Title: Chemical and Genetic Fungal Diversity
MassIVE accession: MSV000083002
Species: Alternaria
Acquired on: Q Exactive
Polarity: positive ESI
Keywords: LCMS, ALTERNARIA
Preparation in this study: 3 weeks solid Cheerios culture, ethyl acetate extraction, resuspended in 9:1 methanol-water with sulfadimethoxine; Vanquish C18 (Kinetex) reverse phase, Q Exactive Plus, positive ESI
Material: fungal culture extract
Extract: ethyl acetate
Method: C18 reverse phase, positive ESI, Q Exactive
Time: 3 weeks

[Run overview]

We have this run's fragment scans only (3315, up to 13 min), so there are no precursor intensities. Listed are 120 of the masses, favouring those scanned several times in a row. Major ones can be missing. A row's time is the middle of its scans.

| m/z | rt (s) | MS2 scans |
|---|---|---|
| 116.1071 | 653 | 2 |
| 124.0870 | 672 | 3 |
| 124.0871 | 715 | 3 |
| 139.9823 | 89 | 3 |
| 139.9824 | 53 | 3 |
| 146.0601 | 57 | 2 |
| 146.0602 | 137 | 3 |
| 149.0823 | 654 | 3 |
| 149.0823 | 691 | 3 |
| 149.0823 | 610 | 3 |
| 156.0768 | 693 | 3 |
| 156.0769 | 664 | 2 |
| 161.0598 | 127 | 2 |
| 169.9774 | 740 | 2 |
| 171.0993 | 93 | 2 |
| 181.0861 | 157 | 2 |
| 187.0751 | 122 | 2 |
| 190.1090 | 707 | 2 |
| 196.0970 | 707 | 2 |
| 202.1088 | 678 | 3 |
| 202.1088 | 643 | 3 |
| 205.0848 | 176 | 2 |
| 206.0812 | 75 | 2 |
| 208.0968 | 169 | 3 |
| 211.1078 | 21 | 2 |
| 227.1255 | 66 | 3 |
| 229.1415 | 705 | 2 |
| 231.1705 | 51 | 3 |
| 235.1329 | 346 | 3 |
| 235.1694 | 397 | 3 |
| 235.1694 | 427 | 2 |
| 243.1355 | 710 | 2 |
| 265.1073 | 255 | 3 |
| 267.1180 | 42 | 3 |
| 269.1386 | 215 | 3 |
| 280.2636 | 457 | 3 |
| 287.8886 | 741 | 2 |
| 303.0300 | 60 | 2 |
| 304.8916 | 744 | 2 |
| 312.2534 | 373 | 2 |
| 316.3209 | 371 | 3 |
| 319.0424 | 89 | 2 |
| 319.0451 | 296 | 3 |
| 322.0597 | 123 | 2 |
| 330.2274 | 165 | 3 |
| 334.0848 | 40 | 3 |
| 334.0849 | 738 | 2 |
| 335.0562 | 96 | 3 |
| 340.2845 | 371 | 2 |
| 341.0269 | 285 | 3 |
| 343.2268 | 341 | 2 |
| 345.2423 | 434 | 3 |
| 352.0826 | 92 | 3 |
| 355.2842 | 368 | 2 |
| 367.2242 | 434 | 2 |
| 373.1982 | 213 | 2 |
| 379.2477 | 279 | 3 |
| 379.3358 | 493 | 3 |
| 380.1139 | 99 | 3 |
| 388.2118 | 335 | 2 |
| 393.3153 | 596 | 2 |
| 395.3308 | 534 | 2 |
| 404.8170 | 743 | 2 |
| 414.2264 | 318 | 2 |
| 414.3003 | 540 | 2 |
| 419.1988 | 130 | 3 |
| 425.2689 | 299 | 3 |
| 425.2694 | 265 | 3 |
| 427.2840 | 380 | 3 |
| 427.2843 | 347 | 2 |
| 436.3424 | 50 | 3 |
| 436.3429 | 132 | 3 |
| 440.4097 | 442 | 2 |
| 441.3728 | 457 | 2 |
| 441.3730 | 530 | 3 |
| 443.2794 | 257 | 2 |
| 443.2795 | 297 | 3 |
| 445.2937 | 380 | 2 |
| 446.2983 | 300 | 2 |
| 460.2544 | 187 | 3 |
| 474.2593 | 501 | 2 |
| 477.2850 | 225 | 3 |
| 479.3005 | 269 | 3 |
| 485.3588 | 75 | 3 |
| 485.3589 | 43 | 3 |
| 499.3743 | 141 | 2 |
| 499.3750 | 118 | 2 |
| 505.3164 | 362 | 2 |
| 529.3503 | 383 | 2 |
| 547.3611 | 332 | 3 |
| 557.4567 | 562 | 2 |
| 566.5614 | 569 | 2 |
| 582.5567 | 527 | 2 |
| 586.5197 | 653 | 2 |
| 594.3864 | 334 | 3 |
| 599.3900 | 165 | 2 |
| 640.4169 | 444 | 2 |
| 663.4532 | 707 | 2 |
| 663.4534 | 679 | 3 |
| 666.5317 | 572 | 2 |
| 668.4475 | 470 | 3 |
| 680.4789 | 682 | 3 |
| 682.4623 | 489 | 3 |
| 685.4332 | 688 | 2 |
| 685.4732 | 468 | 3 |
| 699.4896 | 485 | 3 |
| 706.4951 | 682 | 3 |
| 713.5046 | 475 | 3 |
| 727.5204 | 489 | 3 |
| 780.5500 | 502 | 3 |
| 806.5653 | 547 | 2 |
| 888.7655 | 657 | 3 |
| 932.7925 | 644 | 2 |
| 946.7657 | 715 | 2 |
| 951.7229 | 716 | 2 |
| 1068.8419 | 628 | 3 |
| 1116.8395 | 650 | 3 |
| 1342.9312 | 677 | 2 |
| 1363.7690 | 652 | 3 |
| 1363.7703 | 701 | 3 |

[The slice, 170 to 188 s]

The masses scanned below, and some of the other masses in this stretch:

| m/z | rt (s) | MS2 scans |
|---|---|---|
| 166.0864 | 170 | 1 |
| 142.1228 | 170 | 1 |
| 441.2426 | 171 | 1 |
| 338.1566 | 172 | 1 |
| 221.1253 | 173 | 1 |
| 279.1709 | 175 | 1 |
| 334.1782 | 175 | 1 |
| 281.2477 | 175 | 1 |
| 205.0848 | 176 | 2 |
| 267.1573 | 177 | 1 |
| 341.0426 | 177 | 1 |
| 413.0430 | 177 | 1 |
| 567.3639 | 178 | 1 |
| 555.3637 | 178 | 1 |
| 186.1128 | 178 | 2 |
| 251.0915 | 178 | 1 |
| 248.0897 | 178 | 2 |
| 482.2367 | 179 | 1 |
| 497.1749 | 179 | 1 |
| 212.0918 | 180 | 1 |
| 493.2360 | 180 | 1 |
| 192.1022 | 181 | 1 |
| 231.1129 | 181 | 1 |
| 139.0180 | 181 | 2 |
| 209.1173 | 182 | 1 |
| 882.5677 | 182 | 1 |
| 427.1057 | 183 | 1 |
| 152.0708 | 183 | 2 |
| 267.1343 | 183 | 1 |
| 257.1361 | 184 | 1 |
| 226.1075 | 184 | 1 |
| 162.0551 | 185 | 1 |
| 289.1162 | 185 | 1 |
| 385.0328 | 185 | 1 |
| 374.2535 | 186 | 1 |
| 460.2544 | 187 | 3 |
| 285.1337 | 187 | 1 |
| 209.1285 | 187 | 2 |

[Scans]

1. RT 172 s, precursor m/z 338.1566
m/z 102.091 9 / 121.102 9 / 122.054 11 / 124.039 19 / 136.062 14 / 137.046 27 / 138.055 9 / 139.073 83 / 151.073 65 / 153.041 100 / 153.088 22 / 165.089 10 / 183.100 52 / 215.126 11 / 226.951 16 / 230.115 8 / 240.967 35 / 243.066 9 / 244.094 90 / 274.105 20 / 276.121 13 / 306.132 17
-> Tentative composition C15H25NNaO6+. A better scan would help confirm this. Confidence 0.71.
Fragment ions: 102.091 C5H12NO+; 121.102 C9H13+; 124.039 C6H6NO2+; 138.055 C7H8NO2+; 139.073 C6H12NaO2+; 151.073 C7H12NaO2+; 153.088 C7H14NaO2+; 165.089 C8H14NaO2+; 183.100 C8H16NaO3+; 215.126 C9H20NaO4+; 230.115 C12H17NNaO2+; 276.121 C13H19NNaO4+; 306.132 C14H21NNaO5+

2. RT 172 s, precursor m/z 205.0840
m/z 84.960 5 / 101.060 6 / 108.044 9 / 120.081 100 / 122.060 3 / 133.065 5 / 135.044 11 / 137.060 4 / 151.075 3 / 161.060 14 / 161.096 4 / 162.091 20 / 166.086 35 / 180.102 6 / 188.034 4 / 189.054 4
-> Small ions: 101.060 C5H9O2+. Formula: undetermined. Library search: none.

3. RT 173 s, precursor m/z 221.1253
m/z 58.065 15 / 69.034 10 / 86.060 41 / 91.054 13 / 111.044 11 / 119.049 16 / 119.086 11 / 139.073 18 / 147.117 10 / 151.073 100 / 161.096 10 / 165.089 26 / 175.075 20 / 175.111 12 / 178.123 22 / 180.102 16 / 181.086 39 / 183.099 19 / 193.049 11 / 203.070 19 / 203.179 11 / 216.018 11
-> Small ions: 111.044 C6H7O2+, 86.060 C4H8NO+, 69.034 C4H5O+, 58.065 C3H8N+. Formula: undetermined. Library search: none.

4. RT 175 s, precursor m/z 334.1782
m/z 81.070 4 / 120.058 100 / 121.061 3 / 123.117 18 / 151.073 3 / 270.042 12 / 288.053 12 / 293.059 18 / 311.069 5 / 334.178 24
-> Ion C16H29ClNO4+, likely [M+H]+ of C16H28ClNO4; structure open. Confidence 0.74.
Fragment ions: 81.070 C6H9+; 120.058 C5H11ClN+; 123.117 C9H15+; 334.178 C16H29ClNO4+ precursor
Structure candidates for C16H28ClNO4 [M+H]+, most likely first: CC1(C)CC(OC(=O)CCCC(=O)O)CC(C)(C)N1CCCl (in silico) (0.14); not listed (0.86)

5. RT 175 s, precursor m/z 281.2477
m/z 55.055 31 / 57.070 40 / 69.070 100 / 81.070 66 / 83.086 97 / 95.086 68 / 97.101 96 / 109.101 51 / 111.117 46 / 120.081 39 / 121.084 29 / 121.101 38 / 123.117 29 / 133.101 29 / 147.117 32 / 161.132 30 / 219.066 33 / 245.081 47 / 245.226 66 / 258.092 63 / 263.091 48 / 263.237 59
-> Precursor loses H2O to 263.237, 2 H2O to 245.226. Small ions: 123.117 C9H15+, 121.101 C9H13+, 111.117 C8H15+, 109.101 C8H13+, 97.101 C7H13+, 95.086 C7H11+, 83.086 C6H11+, 81.070 C6H9+, 69.070 C5H9+, 57.070 C4H9+, 55.055 C4H7+. Formula: undetermined. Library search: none.

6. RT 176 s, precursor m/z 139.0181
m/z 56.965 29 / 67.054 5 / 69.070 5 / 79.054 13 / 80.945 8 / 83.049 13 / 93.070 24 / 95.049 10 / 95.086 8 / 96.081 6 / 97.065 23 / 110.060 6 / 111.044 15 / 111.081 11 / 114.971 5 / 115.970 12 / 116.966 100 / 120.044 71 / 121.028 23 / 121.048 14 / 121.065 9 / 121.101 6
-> Formula: undetermined. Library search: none.

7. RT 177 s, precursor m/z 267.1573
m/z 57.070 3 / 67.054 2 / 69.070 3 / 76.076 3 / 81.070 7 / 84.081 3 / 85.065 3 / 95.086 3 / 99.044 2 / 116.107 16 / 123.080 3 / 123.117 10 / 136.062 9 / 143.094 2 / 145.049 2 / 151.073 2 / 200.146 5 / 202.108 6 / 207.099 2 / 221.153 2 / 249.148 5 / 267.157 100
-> Precursor loses H2O to 249.148, CH2O2 to 221.153. Small ions: 136.062 C5H6N5+, 123.117 C9H15+, 123.080 C8H11O+, 116.107 C6H14NO+, 99.044 C5H7O2+, 95.086 C7H11+, 85.065 C5H9O+, 84.081 C5H10N+, 81.070 C6H9+, 76.076 C3H10NO+, 69.070 C5H9+, 67.054 C5H7+, 57.070 C4H9+. Possible markers: 136.062 (protonated adenine), 84.081 (lysine or pipecolate immonium). Candidate ion formulas, none certain: C11H19N6O2+, score 0.34. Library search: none.

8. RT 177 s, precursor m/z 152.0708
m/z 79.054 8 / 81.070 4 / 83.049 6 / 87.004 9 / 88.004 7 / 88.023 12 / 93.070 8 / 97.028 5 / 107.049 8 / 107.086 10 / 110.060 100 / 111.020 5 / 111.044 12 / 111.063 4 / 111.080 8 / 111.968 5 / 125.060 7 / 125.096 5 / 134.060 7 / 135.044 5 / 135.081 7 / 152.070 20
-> Ion C8H10NO2+, likely [M+H]+ of C8H9NO2; structure open. Confidence 0.83.
Fragment ions: 79.054 C6H7+; 81.070 C6H9+; 83.049 C5H7O+; 93.070 C7H9+; 97.028 C5H5O2+; 107.049 C7H7O+; 110.060 C6H8NO+; 111.044 C6H7O2+; 125.060 C7H9O2+; 134.060 C8H8NO+; 135.044 C8H7O2+; 152.070 C8H10NO2+ precursor
Structure candidates for C8H9NO2 [M+H]+, most likely first: Acetaminophen, CC(=O)Nc1ccc(O)cc1 (0.50); 3-Acetamidophenol, CC(=O)Nc1cccc(O)c1 (0.13); N-(6-oxocyclohexa-1,4-dien-1-yl)acetamide, CC(=O)NC1=CCC=CC1=O (0.03); not listed (0.34)

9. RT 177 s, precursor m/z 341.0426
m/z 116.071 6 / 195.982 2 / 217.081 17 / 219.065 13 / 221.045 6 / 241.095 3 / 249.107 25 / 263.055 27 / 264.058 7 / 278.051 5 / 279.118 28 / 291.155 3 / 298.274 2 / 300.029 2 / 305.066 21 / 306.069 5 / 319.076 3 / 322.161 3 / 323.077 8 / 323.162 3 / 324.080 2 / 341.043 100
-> Precursor loses HCl to 305.066. Small ions: 116.071 C5H10NO2+. Formula: undetermined. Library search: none.

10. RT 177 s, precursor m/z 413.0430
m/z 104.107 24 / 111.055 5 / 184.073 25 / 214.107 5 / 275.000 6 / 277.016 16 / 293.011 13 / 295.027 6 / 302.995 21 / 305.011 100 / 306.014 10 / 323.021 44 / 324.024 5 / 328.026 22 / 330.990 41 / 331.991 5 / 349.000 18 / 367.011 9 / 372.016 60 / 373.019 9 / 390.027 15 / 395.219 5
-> Likely iron adduct ion: FeC18H17N2O6+. Confidence 0.66.

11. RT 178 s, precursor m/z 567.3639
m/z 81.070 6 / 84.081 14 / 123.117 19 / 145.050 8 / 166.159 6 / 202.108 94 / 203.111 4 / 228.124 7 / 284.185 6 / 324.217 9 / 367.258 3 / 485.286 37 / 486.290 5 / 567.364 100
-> Ion C30H51N2O8+, likely [M+H]+ of C30H50N2O8; structure open. Confidence 0.89.
Fragment ions: 81.070 C6H9+; 84.081 C5H10N+; 123.117 C9H15+; 145.050 C6H9O4+; 166.159 C11H20N+; 202.108 C9H16NO4+; 228.124 C11H18NO4+; 284.185 C15H26NO4+; 324.217 C18H30NO4+; 485.286 C24H41N2O8+; 567.364 C30H51N2O8+ precursor

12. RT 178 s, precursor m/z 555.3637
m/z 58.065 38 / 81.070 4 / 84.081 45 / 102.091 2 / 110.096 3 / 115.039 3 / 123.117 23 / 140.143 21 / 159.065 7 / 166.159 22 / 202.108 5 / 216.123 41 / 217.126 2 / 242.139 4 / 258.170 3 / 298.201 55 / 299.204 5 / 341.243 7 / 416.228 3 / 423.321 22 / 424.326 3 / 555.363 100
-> Ion C29H51N2O8+, likely [M+H]+ of C29H50N2O8; structure open. Confidence 0.90.
Fragment ions: 58.065 C3H8N+; 81.070 C6H9+; 84.081 C5H10N+; 110.096 C7H12N+; 115.039 C5H7O3+; 123.117 C9H15+; 140.143 C9H18N+; 159.065 C7H11O4+; 166.159 C11H20N+; 202.108 C9H16NO4+; 216.123 C10H18NO4+; 242.139 C12H20NO4+; 258.170 C13H24NO4+; 298.201 C16H28NO4+; 341.243 C18H33N2O4+; 416.228 C20H34NO8+; 423.321 C24H43N2O4+; 555.363 C29H51N2O8+ precursor

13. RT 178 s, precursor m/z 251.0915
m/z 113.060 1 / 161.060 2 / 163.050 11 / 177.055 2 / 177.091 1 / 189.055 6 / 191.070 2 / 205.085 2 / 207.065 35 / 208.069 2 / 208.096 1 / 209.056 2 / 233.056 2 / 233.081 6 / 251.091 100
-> Ion C13H15O5+, likely [M+H]+ of C13H14O5; structure open. Confidence 0.83.
Fragment ions: 161.060 C10H9O2+; 177.055 C10H9O3+; 189.055 C11H9O3+; 191.070 C11H11O3+; 205.085 C12H13O3+; 207.065 C11H11O4+; 233.081 C13H13O4+; 251.091 C13H15O5+ precursor

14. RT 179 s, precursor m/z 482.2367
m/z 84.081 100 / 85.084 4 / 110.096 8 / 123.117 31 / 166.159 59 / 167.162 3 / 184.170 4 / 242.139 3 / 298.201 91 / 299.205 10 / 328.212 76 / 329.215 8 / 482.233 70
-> Small ions: 166.159 C11H20N+, 123.117 C9H15+, 110.096 C7H12N+, 84.081 C5H10N+. Possible markers: 84.081 (lysine or pipecolate immonium). Formula: undetermined. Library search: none.

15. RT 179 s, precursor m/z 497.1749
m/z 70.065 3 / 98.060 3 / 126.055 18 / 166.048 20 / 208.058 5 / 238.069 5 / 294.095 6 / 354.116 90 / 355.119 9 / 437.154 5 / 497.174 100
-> Ion C20H30N2NaO11+, likely [M+Na]+ of C20H30N2O11; structure open. Confidence 0.83.
Fragment ions: 126.055 C6H8NO2+; 166.048 C6H9NNaO3+; 208.058 C8H11NNaO4+; 238.069 C9H13NNaO5+; 294.095 C12H17NNaO6+; 354.116 C14H21NNaO8+; 437.154 C18H26N2NaO9+; 497.174 C20H30N2NaO11+ precursor

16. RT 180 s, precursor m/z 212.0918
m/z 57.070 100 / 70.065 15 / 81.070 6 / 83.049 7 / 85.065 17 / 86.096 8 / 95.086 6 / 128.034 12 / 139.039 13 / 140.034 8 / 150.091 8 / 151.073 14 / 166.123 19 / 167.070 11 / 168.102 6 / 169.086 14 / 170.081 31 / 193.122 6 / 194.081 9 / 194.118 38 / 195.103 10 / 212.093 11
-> Ion C10H14NO4+, likely [M+H]+ of C10H13NO4; structure open. Confidence 0.84.
Fragment ions: 57.070 C4H9+; 70.065 C4H8N+; 81.070 C6H9+; 83.049 C5H7O+; 85.065 C5H9O+; 95.086 C7H11+; 128.034 C5H6NO3+; 139.039 C7H7O3+; 140.034 C6H6NO3+; 150.091 C9H12NO+; 167.070 C9H11O3+; 168.102 C9H14NO2+; 169.086 C9H13O3+; 170.081 C8H12NO3+; 194.081 C10H12NO3+; 212.093 C10H14NO4+ precursor

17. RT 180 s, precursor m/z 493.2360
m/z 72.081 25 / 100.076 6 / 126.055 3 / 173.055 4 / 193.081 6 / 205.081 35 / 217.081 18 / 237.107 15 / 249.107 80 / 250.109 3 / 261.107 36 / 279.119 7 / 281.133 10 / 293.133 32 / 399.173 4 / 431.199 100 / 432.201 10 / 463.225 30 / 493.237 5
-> Precursor loses CH2O to 463.225. Small ions: 100.076 C5H10NO+, 72.081 C4H10N+. Formula: undetermined. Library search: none.

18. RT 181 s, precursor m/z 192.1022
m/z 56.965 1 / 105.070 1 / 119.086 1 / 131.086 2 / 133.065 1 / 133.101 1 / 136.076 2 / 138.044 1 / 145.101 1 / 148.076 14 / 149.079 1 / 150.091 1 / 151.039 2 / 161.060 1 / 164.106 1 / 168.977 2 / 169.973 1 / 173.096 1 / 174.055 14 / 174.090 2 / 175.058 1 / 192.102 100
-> Composition C11H14NO2+; not identified further.

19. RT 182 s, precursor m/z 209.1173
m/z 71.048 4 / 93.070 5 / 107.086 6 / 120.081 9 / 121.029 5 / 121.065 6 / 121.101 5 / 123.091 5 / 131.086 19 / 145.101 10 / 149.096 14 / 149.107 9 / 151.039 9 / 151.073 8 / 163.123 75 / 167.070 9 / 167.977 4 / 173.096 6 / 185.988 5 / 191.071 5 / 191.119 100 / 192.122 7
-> Tentative composition C12H17O3+. Some main peaks are unassigned, so the spectrum may be mixed.

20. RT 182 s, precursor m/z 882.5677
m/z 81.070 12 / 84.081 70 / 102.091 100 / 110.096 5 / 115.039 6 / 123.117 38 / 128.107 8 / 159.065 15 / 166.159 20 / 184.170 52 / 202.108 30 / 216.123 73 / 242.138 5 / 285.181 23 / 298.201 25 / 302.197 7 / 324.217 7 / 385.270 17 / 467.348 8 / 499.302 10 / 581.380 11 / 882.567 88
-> Small ions: 166.159 C11H20N+, 159.065 C7H11O4+, 128.107 C7H14NO+, 123.117 C9H15+, 115.039 C5H7O3+, 110.096 C7H12N+, 102.091 C5H12NO+, 84.081 C5H10N+, 81.070 C6H9+. Possible markers: 84.081 (lysine or pipecolate immonium). Formula: undetermined. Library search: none.

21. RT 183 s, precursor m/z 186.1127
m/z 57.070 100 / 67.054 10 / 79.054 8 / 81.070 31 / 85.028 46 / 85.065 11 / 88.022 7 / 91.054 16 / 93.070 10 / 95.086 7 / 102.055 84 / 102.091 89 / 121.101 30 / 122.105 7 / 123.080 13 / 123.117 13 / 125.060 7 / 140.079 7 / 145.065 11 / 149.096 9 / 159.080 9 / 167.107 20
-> Ion C9H16NO3+, likely [M+H]+ of C9H15NO3; structure open. Confidence 0.82.
Fragment ions: 57.070 C4H9+; 67.054 C5H7+; 79.054 C6H7+; 81.070 C6H9+; 85.028 C4H5O2+; 85.065 C5H9O+; 91.054 C7H7+; 93.070 C7H9+; 95.086 C7H11+; 102.055 C4H8NO2+; 102.091 C5H12NO+; 123.080 C8H11O+; 125.060 C7H9O2+
Structure candidates for C9H15NO3 [M+H]+, most likely first: CC(=O)CC(=O)NC(=O)CC(C)C (in silico) (0.07); 2-methyl-N-(3-oxobutanoyl)butanamide, CCC(C)C(=O)NC(=O)CC(C)=O (0.06); N-(3-oxobutanoyl)pentanamide, CCCCC(=O)NC(=O)CC(C)=O (0.04); not listed (0.83)

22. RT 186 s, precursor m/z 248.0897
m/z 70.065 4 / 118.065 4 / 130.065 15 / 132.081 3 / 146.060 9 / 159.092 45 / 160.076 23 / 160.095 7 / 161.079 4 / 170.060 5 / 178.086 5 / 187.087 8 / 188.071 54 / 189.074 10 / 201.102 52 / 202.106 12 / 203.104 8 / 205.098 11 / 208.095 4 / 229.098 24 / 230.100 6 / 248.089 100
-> Composition C11H15NNaO4+; not identified further. Another ion of the same compound would help confirm this.

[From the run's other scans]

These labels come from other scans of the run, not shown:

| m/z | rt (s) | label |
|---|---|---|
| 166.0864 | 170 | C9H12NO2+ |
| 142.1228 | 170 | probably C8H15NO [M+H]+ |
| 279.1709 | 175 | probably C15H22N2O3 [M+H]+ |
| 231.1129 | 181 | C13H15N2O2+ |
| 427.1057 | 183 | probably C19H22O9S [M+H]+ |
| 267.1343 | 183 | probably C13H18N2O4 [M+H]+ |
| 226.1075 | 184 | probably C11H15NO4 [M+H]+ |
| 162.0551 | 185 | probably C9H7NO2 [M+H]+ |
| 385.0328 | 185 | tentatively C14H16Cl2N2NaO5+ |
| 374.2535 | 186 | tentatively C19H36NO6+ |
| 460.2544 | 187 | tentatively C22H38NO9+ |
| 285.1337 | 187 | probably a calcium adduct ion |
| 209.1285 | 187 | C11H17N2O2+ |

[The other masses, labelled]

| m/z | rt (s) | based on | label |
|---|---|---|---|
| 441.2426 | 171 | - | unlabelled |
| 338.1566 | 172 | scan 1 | tentatively C15H25NNaO6+ |
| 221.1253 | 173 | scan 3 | unlabelled |
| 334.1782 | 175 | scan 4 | probably C16H28ClNO4 [M+H]+ |
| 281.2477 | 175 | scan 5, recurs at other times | unlabelled (perhaps background, or a peak's tail) |
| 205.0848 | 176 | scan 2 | unlabelled |
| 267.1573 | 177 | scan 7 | unlabelled |
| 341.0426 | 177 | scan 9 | unlabelled |
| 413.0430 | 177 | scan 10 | probably an iron adduct ion |
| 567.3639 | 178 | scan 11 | probably C30H50N2O8 [M+H]+ |
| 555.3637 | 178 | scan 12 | probably C29H50N2O8 [M+H]+ |
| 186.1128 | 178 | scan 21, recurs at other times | probably C9H15NO3 [M+H]+ (perhaps background, or a peak's tail) |
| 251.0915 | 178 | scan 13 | probably C13H14O5 [M+H]+ |
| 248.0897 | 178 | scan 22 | probably C11H15NNaO4+ |
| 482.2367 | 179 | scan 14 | unlabelled |
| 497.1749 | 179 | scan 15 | probably C20H30N2O11 [M+Na]+ |
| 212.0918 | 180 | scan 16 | probably C10H13NO4 [M+H]+ |
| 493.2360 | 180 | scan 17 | unlabelled |
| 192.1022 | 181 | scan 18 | probably C11H14NO2+ |
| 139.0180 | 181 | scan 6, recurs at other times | unlabelled (perhaps background, or a peak's tail) |
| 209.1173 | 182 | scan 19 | tentatively C12H17O3+ (the spectrum may be mixed) |
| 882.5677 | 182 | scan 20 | unlabelled |
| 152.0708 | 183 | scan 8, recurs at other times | probably C8H9NO2 [M+H]+ (perhaps background, or a peak's tail) |
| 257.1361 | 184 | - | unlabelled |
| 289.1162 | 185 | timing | probably [M+Na]+ of the molecule that gives 267.1343 (C13H18N2O4) |

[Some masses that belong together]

- At 183 s, 2 masses probably come from one molecule, C13H18N2O4: 267.1343 [M+H]+ and 289.1162 [M+Na]+.